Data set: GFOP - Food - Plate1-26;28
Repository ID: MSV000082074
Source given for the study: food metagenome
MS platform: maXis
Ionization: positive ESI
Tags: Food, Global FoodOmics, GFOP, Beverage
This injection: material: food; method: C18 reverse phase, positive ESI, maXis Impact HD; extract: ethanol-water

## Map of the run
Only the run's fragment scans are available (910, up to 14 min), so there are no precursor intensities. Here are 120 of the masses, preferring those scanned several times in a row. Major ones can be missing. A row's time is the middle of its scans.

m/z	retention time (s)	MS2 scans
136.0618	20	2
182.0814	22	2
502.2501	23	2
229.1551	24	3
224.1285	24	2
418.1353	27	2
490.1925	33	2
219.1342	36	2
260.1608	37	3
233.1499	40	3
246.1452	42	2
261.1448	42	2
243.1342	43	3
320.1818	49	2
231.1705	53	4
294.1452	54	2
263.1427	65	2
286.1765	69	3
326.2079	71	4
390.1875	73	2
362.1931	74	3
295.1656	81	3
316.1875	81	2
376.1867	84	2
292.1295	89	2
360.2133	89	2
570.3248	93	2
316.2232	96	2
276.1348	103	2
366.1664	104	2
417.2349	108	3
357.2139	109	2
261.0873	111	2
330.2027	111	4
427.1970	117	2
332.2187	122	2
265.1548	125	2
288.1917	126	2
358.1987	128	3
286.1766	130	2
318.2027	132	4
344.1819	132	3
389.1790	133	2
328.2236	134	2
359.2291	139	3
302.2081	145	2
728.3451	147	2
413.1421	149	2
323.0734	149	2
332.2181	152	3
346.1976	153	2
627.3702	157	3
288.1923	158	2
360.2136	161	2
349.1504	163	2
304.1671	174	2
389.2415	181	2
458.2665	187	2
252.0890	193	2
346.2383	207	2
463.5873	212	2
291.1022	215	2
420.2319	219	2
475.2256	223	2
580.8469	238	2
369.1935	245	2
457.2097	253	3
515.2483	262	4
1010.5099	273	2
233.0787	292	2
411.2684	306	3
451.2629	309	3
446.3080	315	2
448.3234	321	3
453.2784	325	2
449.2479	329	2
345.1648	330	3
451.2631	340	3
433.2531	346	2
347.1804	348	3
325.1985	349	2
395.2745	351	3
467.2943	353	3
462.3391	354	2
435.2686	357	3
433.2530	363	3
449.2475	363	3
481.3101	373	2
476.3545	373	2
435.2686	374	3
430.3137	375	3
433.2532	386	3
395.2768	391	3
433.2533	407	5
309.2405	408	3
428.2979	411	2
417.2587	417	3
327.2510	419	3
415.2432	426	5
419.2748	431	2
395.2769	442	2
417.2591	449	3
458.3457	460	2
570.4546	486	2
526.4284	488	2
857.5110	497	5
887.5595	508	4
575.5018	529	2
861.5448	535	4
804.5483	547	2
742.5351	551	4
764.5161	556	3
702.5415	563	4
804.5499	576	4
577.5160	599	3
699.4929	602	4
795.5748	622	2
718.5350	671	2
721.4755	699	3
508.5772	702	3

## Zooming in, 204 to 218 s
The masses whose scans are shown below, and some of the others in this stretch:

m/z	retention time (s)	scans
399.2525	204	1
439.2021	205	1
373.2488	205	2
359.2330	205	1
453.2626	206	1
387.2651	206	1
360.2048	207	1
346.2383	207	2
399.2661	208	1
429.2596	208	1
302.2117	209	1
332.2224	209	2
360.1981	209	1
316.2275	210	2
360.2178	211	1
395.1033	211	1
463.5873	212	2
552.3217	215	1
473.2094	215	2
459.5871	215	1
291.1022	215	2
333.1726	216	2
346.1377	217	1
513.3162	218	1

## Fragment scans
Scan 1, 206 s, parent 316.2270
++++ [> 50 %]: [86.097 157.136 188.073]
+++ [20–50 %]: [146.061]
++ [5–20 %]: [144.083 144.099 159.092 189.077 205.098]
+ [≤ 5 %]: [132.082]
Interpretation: Best ion formula, uncertain: C15H30N3O4+. This scan alone may not settle the call. Some main peaks are unassigned, so the spectrum may be mixed.

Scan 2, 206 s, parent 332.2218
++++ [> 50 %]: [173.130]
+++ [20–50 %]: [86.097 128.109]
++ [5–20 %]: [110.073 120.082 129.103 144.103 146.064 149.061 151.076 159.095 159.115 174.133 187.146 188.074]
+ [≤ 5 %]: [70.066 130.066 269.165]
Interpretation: Best ion formula, uncertain: C15H30N3O5+.
Peak formulas, by exact mass:
  70.066 = C4H8N+
  86.097 = C5H12N+
  120.082 = C8H10N+
  128.109 = C7H14NO+
  129.103 = C6H13N2O+
  130.066 = C9H8N+
  144.103 = C7H14NO2+
  149.061 = C9H9O2+
  151.076 = C9H11O2+
  159.115 = C12H15+
  173.130 = C13H17+
  187.146 = C14H19+
Chance of each structure for C15H29N3O5 [M+H]+:
  Ser-Leu-Leu, CC(C)CC(NC(=O)C(CC(C)C)NC(=O)C(N)CO)C(=O)O 15%
  Ser-Ile-Ile, CCC(C)C(NC(=O)C(NC(=O)C(N)CO)C(C)CC)C(=O)O 4%
  Thr-Val-Leu, CC(C)CC(NC(=O)C(NC(=O)C(N)C(C)O)C(C)C)C(=O)O 4%
  Ser-Ile-Leu, CCC(C)C(NC(=O)C(N)CO)C(=O)NC(CC(C)C)C(=O)O 4%
  Ser-Leu-Ile, CCC(C)C(NC(=O)C(CC(C)C)NC(=O)C(N)CO)C(=O)O 3%
  other 70%

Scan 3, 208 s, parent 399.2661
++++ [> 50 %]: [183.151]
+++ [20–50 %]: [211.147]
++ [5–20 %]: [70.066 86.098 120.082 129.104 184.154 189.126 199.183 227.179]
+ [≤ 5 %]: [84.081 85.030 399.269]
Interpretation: Fragments with one fitting formula: 129.104 C6H13N2O+, 86.098 C5H12N+, 70.066 C4H8N+. No formula scored well. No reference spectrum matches.

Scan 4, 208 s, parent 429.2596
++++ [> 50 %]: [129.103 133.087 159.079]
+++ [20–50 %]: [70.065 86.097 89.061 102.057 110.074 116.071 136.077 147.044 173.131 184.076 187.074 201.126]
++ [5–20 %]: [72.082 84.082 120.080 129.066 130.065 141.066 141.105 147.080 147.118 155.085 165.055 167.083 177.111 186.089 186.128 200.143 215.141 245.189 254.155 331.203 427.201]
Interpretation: Fragments with one fitting formula: 116.071 C5H10NO2+, 89.061 C4H9O2+, 86.097 C5H12N+, 84.082 C5H10N+, 72.082 C4H10N+, 70.065 C4H8N+. Candidate ion formulas, none certain: C21H37N2O7+ 0.16. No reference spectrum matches.

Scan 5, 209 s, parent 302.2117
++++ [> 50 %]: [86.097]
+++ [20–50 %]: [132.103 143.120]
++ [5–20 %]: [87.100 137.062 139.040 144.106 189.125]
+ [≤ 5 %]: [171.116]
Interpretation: Fragments with one fitting formula: 143.120 C7H15N2O+, 86.097 C5H12N+. No formula scored well. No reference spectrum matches.

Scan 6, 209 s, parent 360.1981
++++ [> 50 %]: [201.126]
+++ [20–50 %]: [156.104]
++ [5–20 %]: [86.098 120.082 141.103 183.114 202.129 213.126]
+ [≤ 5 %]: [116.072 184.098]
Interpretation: Best ion formula, uncertain: C17H30NO7+. The call may need more than this one scan.
Peak formulas, by exact mass:
  86.098 = C5H12N+
  116.072 = C5H10NO2+
  120.082 = C8H10N+
  184.098 = C9H14NO3+
  201.126 = C14H17O+
  213.126 = C15H17O+

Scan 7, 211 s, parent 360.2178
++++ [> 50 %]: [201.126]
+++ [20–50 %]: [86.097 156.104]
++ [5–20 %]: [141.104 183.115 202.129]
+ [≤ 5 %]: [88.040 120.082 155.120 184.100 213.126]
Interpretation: Likely formula C16H29N3O6 ([M+H]+, ion C16H30N3O6+).
Peak formulas, by exact mass:
  86.097 = C5H12N+
  88.040 = C3H6NO2+
  141.104 = C7H13N2O+
  183.115 = C14H15+
  201.126 = C14H17O+
  213.126 = C15H17O+
Chance of each structure for C16H29N3O6 [M+H]+:
  Asp-Ile-Ile, CCC(C)C(NC(=O)C(NC(=O)C(N)CC(=O)O)C(C)CC)C(=O)O 11%
  Asp-Leu-Ile, CCC(C)C(NC(=O)C(CC(C)C)NC(=O)C(N)CC(=O)O)C(=O)O 8%
  Asp-Leu-Leu, CC(C)CC(NC(=O)C(CC(C)C)NC(=O)C(N)CC(=O)O)C(=O)O 7%
  Asp-Ile-Leu, CCC(C)C(NC(=O)C(N)CC(=O)O)C(=O)NC(CC(C)C)C(=O)O 7%
  other 67%

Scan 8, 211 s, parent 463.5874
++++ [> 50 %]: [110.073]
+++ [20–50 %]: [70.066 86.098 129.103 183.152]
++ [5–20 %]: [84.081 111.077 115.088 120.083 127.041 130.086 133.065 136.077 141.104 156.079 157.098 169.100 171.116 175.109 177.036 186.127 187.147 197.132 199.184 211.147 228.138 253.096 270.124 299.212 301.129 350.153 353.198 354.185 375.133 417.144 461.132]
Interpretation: Fragments with one fitting formula: 141.104 C7H13N2O+, 86.098 C5H12N+, 84.081 C5H10N+, 70.066 C4H8N+. No formula scored well. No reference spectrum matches.

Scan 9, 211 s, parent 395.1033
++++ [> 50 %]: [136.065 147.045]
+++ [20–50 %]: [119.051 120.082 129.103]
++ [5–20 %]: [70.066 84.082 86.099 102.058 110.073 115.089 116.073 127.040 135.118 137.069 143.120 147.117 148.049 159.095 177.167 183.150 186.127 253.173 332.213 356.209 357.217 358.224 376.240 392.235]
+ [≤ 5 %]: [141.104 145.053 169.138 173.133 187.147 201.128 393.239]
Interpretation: Fragments with one fitting formula: 135.118 C10H15+, 84.082 C5H10N+, 70.066 C4H8N+. No formula scored well. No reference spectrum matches.

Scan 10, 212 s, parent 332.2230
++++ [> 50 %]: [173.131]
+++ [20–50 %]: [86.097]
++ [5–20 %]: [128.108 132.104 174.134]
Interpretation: Candidate ion formulas, none certain: C20H30NO3+ 0.72. The first would be C20H29NO3 as [M+H]+. If C20H30NO3+: assigned ions: 173.131 C13H17+, 128.108 C7H14NO+, 86.097 C5H12N+. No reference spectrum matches. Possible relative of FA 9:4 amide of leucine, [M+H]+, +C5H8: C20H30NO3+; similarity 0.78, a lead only.

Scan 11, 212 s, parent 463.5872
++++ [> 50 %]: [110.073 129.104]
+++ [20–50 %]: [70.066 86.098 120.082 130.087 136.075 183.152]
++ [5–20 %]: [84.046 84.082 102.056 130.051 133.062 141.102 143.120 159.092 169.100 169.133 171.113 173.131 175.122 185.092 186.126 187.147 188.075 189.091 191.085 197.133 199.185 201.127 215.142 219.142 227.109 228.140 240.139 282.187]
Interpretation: Fragments with one fitting formula: 102.056 C4H8NO2+, 86.098 C5H12N+, 84.082 C5H10N+, 70.066 C4H8N+. No formula scored well. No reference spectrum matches.

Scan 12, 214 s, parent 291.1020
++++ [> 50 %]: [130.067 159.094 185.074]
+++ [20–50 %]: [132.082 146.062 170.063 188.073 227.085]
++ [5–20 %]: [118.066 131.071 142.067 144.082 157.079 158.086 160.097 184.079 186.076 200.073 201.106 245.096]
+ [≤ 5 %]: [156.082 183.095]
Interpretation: Neutral losses: CH2O2 to 245.096, CH2O2 + H2O to 227.085. Candidate ion formulas, none certain: C11H19N2O5S+ 0.37. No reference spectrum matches.

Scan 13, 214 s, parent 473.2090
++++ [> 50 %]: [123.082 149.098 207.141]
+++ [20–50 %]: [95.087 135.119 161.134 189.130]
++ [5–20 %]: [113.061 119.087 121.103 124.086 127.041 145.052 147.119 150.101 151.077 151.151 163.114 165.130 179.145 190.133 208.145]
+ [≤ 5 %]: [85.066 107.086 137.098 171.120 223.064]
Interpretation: Best ion formula, uncertain: C26H31O8+. The selected precursor is its M+2 isotope peak.

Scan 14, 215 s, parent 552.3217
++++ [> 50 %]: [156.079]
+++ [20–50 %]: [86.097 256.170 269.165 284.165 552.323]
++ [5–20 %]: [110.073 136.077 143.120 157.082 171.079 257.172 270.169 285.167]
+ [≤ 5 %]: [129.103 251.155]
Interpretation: Likely formula C25H41N7O7 ([M+H]+, ion C25H42N7O7+).
Peak formulas, by exact mass:
  86.097 = C5H12N+
  129.103 = C6H13N2O+
  136.077 = C8H10NO+
  156.079 = C11H10N+
  171.079 = C12H11O+
  251.155 = C17H19N2+
  269.165 = C17H21N2O+

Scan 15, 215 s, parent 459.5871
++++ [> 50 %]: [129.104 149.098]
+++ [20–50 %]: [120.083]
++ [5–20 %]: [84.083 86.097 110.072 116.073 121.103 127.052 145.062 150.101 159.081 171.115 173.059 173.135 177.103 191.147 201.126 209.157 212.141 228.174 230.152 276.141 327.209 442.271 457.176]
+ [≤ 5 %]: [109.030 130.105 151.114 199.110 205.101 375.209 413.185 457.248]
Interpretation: Fragments with one fitting formula: 129.104 C6H13N2O+, 86.097 C5H12N+. No formula scored well. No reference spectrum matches.

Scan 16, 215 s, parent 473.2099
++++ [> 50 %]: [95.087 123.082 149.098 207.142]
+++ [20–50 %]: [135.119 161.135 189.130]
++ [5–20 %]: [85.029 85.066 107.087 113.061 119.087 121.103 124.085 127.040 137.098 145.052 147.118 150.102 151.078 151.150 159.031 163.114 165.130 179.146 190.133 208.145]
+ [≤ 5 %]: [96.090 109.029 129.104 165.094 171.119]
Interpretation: Fragments with one fitting formula: 151.150 C11H19+, 123.082 C8H11O+, 113.061 C6H9O2+, 95.087 C7H11+, 85.029 C4H5O2+. No formula scored well. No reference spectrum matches.

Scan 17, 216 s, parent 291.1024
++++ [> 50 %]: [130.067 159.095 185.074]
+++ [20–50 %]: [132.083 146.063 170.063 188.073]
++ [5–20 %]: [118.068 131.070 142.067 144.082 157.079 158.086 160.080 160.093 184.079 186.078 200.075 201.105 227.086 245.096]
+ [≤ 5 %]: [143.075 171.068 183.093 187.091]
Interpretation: Neutral losses: CH2O2 to 245.096, CH2O2 + H2O to 227.086. Candidate ion formulas, none certain: C11H19N2O5S+ 0.38. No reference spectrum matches.

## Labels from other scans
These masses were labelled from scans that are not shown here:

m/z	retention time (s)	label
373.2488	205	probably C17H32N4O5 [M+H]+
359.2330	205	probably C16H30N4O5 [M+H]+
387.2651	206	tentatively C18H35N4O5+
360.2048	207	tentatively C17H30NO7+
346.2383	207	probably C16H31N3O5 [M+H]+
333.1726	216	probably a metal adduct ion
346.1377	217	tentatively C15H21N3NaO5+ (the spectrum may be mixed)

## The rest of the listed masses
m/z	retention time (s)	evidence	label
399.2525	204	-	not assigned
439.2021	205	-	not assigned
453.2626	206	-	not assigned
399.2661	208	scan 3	not assigned
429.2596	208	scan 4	not assigned
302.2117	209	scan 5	not assigned
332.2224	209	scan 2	tentatively C15H30N3O5+
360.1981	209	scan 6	tentatively C17H30NO7+
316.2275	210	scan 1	tentatively C15H30N3O4+ (the spectrum may be mixed)
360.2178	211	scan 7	probably C16H29N3O6 [M+H]+
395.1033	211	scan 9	not assigned
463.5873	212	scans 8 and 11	not assigned
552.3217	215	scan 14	probably C25H41N7O7 [M+H]+
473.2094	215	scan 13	perhaps an isotope peak of C26H31O8+
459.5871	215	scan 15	not assigned
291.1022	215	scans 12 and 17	not assigned
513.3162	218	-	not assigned